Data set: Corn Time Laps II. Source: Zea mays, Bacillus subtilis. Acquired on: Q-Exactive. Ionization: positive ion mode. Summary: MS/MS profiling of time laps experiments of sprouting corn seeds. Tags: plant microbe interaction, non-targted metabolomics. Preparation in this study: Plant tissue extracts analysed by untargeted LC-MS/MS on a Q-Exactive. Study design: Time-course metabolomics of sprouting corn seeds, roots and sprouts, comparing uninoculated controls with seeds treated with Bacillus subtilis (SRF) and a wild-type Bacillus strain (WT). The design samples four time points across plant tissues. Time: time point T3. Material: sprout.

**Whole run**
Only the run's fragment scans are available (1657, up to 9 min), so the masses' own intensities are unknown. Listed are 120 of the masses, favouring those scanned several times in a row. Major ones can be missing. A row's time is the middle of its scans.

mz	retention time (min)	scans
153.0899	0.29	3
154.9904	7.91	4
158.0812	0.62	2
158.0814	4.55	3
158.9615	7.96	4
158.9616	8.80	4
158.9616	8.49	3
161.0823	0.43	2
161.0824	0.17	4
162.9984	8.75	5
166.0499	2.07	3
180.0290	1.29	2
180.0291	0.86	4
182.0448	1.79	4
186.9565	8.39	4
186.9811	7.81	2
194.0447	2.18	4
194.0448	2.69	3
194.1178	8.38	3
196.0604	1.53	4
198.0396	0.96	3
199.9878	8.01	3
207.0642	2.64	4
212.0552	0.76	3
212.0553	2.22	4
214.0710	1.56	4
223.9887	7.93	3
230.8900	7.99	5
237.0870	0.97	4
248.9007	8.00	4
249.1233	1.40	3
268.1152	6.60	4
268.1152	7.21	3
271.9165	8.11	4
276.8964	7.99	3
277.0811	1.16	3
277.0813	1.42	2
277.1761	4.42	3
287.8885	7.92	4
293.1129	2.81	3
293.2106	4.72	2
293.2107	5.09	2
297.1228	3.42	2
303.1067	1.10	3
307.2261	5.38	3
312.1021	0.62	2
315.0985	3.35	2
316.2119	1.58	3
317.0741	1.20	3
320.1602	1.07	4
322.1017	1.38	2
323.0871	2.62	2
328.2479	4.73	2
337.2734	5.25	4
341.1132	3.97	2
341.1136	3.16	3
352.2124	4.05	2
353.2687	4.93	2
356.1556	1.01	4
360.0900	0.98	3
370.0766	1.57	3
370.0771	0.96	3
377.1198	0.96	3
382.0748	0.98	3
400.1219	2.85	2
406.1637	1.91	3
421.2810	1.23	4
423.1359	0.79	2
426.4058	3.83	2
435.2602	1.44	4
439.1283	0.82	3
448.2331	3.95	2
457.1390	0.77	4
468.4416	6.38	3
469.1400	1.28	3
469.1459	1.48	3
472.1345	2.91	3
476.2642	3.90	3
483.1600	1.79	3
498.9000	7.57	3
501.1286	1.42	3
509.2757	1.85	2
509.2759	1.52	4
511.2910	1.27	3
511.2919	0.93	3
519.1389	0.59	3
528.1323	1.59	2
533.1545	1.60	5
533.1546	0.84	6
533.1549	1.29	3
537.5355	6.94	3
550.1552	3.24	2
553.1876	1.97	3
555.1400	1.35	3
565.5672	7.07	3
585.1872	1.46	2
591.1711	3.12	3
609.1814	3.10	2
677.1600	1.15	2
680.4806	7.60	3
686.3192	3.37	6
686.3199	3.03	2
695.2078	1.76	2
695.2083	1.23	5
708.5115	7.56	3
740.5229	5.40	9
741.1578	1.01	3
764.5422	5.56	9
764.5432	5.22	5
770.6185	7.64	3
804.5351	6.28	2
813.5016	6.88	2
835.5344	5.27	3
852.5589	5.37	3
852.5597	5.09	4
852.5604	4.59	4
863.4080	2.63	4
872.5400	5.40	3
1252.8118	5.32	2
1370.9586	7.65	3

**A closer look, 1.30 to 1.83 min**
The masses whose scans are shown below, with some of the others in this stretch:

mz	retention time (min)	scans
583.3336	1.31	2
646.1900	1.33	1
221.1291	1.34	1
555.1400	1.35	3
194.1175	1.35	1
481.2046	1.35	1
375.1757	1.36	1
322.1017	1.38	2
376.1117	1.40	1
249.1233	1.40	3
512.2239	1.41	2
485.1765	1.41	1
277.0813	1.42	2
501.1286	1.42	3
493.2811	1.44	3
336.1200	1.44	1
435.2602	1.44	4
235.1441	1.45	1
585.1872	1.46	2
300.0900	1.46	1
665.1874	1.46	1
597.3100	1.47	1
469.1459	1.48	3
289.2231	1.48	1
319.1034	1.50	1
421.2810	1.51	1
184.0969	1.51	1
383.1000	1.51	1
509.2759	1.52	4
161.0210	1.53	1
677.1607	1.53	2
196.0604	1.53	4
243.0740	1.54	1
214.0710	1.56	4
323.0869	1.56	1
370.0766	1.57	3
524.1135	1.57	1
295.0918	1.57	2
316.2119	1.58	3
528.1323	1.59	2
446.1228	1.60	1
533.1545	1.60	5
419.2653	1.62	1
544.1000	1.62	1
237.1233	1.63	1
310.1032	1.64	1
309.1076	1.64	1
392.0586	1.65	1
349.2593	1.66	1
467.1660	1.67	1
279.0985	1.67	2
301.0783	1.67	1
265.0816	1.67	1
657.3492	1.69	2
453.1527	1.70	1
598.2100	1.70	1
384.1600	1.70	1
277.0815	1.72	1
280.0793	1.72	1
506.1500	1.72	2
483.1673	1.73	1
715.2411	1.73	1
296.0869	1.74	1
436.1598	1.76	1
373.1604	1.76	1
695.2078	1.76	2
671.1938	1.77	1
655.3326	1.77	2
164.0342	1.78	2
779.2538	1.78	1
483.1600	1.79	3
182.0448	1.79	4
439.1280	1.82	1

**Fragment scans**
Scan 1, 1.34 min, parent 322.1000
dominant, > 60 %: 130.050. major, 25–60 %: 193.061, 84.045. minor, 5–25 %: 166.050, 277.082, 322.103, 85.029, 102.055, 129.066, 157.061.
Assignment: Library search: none. No confident formula. Small ions: 130.050 C5H8NO3+, 129.066 C5H9N2O2+, 102.055 C4H8NO2+, 85.029 C4H5O2+, 84.045 C4H6NO+. Possible markers: 84.045 (glutamate or glutamine fragment).

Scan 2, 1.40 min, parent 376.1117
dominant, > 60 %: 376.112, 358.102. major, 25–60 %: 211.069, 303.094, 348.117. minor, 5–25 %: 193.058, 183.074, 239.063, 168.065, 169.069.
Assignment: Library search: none. Ranked ion formulas (unconfirmed): C15H19N3NaO7+, score 0.74. The first would be C15H19N3O7 as [M+Na]+. If C15H19N3NaO7+: assigned ions: 358.102 C15H17N3NaO6+, 211.069 C7H12N2NaO4+. Neutral losses: H2O to 358.102, CO to 348.117.

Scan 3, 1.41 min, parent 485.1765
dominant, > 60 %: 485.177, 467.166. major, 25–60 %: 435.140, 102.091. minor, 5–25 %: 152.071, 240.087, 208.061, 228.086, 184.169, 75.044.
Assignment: Formula C21H28N2O11 ([M+H]+), rings plus double bonds: 9. No structure assigned.

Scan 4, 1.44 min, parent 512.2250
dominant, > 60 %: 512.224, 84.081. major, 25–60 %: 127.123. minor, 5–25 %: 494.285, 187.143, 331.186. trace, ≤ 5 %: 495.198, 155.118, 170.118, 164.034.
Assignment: Best ion formula, uncertain: C23H34N3O10+. This scan alone may not settle the call.

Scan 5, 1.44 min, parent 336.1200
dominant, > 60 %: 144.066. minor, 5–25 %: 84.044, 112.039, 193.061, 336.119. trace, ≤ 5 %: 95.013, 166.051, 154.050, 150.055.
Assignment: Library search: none. Ranked ion formulas (unconfirmed): C15H18N3O6+, score 0.22. Small ions: 144.066 C6H10NO3+, 112.039 C5H6NO2+, 84.044 C4H6NO+.

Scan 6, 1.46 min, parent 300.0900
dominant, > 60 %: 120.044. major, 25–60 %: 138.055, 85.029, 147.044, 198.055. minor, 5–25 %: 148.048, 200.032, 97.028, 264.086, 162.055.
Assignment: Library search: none. Ranked ion formulas (unconfirmed): C13H18NO5S+, score 0.71. The first would be C13H17NO5S as [M+H]+. Small ions: 138.055 C7H8NO2+, 97.028 C5H5O2+, 85.029 C4H5O2+.

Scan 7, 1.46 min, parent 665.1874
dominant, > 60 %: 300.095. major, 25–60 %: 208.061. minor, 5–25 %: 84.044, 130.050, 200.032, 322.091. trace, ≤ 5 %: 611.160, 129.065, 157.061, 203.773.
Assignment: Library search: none. No confident formula. Small ions: 130.050 C5H8NO3+, 84.044 C4H6NO+. Possible markers: 84.044 (glutamate or glutamine fragment).

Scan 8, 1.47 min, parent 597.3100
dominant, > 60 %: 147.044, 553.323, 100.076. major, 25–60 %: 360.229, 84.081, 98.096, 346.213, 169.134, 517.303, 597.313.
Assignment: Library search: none. No confident formula. Small ions: 169.134 C9H17N2O+, 100.076 C5H10NO+, 98.096 C6H12N+, 84.081 C5H10N+. Possible markers: 84.081 (lysine or pipecolate immonium).

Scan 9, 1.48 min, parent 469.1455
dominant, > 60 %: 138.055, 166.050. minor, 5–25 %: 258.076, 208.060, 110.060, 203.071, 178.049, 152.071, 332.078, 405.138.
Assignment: Likely metal adduct ion.

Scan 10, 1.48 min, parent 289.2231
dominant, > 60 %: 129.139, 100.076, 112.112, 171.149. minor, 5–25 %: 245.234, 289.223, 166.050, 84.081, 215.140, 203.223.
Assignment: Ion C13H29N4O3+, likely [M+H]+ of C13H28N4O3; structure open. Class: Carboxylic acids and derivatives.
Possible structures for C13H28N4O3 [M+H]+ (probability): NCCCNCCCCNCCCNC(=O)CC(=O)O (in silico), p=0.19 | none of these, p=0.81

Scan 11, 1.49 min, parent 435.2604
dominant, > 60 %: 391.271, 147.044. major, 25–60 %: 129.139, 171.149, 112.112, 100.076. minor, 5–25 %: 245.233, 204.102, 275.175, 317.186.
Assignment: Ion C22H35N4O5+, likely [M+H]+ of C22H34N4O5; structure open. Class: Cinnamic acids and derivatives.
Possible structures for C22H34N4O5 [M+H]+ (probability): NCCCN(CCCCNCCCNC(=O)CC(=O)O)C(=O)C=Cc1ccc(O)cc1 (in silico), p=0.09 | O=C(O)CC(=O)NCCCNCCCCNCCCNC(=O)C=Cc1ccc(O)cc1 (in silico), p=0.05 | none of these, p=0.86

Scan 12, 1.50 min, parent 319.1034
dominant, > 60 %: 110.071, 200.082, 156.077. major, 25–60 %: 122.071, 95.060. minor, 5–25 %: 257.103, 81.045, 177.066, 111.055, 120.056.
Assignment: Fragments: 200.082 C11H10N3O+, 156.077 C6H10N3O2+, 122.071 C6H8N3+, 110.071 C5H8N3+. Ion C14H15N4O5+, likely [M+H]+ of C14H14N4O5; structure open.

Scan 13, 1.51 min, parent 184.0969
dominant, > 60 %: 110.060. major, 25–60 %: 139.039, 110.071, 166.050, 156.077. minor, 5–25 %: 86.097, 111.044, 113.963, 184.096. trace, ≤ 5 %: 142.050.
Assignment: Ion formula C9H14NO3+; adduct and structure open.

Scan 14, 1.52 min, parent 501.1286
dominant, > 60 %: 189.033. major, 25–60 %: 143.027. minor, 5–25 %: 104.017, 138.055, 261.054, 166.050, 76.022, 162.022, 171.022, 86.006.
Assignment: Best ion formula, uncertain: C19H25N4O10S+.

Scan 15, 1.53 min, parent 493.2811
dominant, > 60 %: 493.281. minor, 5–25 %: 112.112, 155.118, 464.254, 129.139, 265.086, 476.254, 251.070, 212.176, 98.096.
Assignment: [M+H]+ of C28H36N4O4; a weak lead is O=C1C2c3cc(ccc3OC2c2ccc(O)cc2)C2CC(O)=NCCCN1CCCCNCCCN2 or something close to it.
Possible structures for C28H36N4O4 [M+H]+ (probability): O=C1C2c3cc(ccc3OC2c2ccc(O)cc2)C2CC(O)=NCCCN1CCCCNCCCN2, p=0.42 | O=C1CC2NCCCNCCCCN(CCCN1)C(=O)C1c3c(cccc32)OC1c1ccc(O)cc1, p=0.13 | O=C1CC2NCCCNCCCCN(CCCN1)C(=O)C=Cc1ccc(O)c(c1)Oc1ccc2cc1, p=0.06 | none of these, p=0.39

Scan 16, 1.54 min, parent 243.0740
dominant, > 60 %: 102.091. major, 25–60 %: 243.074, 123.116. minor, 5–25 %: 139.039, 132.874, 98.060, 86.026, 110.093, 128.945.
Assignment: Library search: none. No confident formula. Small ions: 139.039 C7H7O3+, 102.091 C5H12NO+, 98.060 C5H8NO+.

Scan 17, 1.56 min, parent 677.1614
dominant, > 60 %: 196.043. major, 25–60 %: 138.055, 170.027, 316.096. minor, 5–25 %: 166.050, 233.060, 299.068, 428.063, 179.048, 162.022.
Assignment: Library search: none. No confident formula. Small ions: 138.055 C7H8NO2+.

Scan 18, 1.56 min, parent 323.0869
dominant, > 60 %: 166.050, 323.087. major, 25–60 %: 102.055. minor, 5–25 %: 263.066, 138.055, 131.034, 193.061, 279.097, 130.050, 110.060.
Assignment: Best ion formula, uncertain: C14H15N2O7+.

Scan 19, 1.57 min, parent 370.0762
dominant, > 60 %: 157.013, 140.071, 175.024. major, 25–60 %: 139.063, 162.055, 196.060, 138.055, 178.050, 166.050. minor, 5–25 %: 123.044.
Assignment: Ion formula C15H16NO10+; adduct and structure open. This scan alone may not settle the call.

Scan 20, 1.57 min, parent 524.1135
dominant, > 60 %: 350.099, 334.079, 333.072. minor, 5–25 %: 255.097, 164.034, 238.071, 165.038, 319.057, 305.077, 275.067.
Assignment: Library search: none. Ranked ion formulas (unconfirmed): C21H22N3O13+, score 0.47.

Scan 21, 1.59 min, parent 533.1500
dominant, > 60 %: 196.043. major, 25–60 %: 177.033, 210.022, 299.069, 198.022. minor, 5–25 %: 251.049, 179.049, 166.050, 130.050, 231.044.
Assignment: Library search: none. No confident formula. Small ions: 130.050 C5H8NO3+.

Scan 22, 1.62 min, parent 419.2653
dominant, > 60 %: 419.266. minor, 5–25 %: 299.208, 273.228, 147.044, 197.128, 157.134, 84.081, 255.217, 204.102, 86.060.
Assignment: Ion C22H35N4O4+, likely [M+H]+ of C22H34N4O4; structure open.

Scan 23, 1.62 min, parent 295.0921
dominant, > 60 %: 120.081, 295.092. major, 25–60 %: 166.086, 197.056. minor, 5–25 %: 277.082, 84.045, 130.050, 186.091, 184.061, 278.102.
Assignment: Best ion formula, uncertain: C13H15N2O6+.

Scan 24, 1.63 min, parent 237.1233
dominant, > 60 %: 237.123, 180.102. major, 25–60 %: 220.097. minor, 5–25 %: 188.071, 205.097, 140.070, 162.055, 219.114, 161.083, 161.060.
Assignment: Fragments: 220.097 C12H14NO3+, 188.071 C11H10NO2+, 180.102 C10H14NO2+. Ion C12H17N2O3+, likely [M+H]+ of C12H16N2O3; structure open.

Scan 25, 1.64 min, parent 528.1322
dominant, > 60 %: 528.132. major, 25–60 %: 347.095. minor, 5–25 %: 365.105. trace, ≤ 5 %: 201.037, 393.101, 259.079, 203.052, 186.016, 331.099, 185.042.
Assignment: Ion C20H27NNaO14+, likely [M+Na]+ of C20H27NO14; structure open.
Possible structures for C20H27NO14 [M+Na]+ (probability): DIBOA + O-Hex-Hex, O=C1C(OC2OC(CO)C(OC3OC(CO)C(O)C(O)C3O)C(O)C2O)Oc2ccccc2N1O, p=0.20 | O=C1C(OC2OC(COC3OC(CO)C(O)C(O)C3O)C(O)C(O)C2O)Oc2ccccc2N1O (in silico), p=0.08 | none of these, p=0.72

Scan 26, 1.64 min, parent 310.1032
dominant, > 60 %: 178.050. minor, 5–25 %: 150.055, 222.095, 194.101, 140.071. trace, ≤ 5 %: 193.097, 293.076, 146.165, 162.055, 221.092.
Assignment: Assigned product ions: 193.097 C10H13N2O2+, 178.050 C9H8NO3+, 150.055 C8H8NO2+, 140.071 C7H10NO2+. Ion formula C13H16N3O6+; adduct and structure open. Class: Carboxylic acids and derivatives.

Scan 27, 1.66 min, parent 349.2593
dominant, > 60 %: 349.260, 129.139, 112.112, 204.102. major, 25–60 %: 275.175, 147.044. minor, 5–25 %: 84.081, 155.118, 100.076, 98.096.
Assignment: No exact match. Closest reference: a known compound, CCc1ccc(C(=O)NCCCNCCCCNCCCN)cc1 ([M+H]+ 335.2805), shifted by +13.9793 (+O -H2). Formula C19H32N4O2, [M+H]+. Probably CH2 oxidized to a carbonyl; the site is not known. Treat the relationship as a lead only.

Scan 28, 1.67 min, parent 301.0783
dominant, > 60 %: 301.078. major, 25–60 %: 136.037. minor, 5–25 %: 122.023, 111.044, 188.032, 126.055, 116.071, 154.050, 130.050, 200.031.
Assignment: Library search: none. Ranked ion formulas (unconfirmed): C10H13N4O7+, score 0.58. The first would be C10H12N4O7 as [M+H]+. If C10H13N4O7+: assigned product ions: 122.023 C6H4NO2+, 111.044 C6H7O2+.

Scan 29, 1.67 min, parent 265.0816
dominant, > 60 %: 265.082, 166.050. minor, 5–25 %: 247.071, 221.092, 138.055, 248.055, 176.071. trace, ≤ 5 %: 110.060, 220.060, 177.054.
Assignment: Ion C12H13N2O5+, likely [M+H]+ of C12H12N2O5; structure open.

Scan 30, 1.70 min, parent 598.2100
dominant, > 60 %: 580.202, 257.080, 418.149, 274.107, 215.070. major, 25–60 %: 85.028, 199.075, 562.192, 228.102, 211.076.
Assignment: Assigned product ions: 580.202 C27H34NO13+, 418.149 C21H24NO8+, 274.107 C15H16NO4+, 257.080 C15H13O4+. Best ion formula, uncertain: C27H36NO14+.

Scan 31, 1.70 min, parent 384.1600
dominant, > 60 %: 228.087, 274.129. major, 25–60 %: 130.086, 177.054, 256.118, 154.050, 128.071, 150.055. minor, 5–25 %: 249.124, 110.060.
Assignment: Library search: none. No confident formula. Small ions: 154.050 C7H8NO3+, 130.086 C6H12NO2+, 128.071 C6H10NO2+.

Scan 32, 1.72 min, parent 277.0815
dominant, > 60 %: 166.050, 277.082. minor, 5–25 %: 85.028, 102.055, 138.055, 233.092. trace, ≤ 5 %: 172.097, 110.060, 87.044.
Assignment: Best ion formula, uncertain: C13H13N2O5+. This ion alone may not settle the call.

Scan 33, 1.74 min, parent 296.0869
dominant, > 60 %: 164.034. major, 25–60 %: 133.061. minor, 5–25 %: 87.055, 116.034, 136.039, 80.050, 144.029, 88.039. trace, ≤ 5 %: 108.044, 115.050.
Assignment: Ion C12H14N3O6+, likely [M+H]+ of C12H13N3O6; structure open. Class: Carboxylic acids and derivatives.

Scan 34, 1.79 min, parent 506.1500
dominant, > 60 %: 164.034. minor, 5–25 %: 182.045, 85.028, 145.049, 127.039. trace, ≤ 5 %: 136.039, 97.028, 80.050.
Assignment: Assigned ions: 182.045 C8H8NO4+, 164.034 C8H6NO3+, 145.049 C6H9O4+, 127.039 C6H7O3+, 85.028 C4H5O2+. Ion formula C20H28NO14+; adduct and structure open. Class: Benzoxazines.

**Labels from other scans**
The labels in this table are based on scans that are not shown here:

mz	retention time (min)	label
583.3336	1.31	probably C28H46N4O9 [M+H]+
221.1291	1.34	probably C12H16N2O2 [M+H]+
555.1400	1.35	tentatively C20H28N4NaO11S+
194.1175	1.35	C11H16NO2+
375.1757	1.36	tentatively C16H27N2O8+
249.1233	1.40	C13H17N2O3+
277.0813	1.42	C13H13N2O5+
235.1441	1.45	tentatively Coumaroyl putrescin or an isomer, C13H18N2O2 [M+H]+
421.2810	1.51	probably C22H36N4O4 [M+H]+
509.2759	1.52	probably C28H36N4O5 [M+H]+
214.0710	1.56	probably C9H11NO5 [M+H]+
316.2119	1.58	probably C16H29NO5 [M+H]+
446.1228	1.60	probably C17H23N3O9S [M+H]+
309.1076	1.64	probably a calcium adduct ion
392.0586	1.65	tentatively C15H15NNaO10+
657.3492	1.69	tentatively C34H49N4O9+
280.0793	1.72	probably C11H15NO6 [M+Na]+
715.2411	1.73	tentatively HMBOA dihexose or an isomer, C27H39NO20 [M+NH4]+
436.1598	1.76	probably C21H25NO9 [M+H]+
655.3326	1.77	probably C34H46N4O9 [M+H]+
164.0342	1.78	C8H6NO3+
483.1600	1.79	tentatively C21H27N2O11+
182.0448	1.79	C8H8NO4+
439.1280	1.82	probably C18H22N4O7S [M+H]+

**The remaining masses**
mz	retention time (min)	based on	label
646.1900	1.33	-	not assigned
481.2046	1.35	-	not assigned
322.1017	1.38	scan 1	not assigned
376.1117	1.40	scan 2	not assigned
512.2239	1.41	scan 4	tentatively C23H34N3O10+
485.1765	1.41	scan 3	probably C21H28N2O11 [M+H]+
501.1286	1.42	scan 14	tentatively C19H25N4O10S+
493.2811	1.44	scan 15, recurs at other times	tentatively O=C1C2c3cc(ccc3OC2c2ccc(O)cc2)C2CC(O)=NCCCN1CCCCNCCCN2 or an isomer, C28H36N4O4 [M+H]+ (perhaps background, or a peak's tail)
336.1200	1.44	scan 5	not assigned
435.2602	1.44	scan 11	probably C22H34N4O5 [M+H]+
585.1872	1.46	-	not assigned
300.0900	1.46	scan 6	not assigned
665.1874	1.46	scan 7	not assigned
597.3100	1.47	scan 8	not assigned
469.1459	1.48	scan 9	probably a metal adduct ion
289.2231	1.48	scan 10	probably C13H28N4O3 [M+H]+
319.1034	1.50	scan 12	probably C14H14N4O5 [M+H]+
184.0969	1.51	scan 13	C9H14NO3+
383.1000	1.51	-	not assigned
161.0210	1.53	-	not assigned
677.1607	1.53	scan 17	not assigned
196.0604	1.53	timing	probably [M+H-H2O]+ of the molecule that gives 214.0710 (C9H11NO5)
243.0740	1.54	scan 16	not assigned
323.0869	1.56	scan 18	tentatively C14H15N2O7+
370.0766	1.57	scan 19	probably C15H16NO10+
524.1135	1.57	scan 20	not assigned
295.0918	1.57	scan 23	tentatively C13H15N2O6+
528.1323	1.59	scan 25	probably C20H27NO14 [M+Na]+
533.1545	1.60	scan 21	not assigned
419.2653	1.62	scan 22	probably C22H34N4O4 [M+H]+
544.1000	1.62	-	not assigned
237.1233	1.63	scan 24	probably C12H16N2O3 [M+H]+
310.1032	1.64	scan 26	C13H16N3O6+
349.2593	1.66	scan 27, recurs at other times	probably C19H32N4O2 [M+H]+ (perhaps background, or a peak's tail)
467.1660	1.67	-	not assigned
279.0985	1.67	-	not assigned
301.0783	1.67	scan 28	not assigned
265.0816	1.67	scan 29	probably C12H12N2O5 [M+H]+
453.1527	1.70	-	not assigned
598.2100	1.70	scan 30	tentatively C27H36NO14+
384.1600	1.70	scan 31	not assigned
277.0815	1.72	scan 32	tentatively C13H13N2O5+
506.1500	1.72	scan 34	C20H28NO14+
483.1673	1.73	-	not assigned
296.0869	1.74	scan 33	probably C12H13N3O6 [M+H]+
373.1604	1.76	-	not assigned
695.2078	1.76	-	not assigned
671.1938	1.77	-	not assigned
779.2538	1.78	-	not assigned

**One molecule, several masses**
- At 1.56 min, 2 masses probably come from one molecule, C9H11NO5: 214.0710 [M+H]+ and 196.0604 [M+H-H2O]+.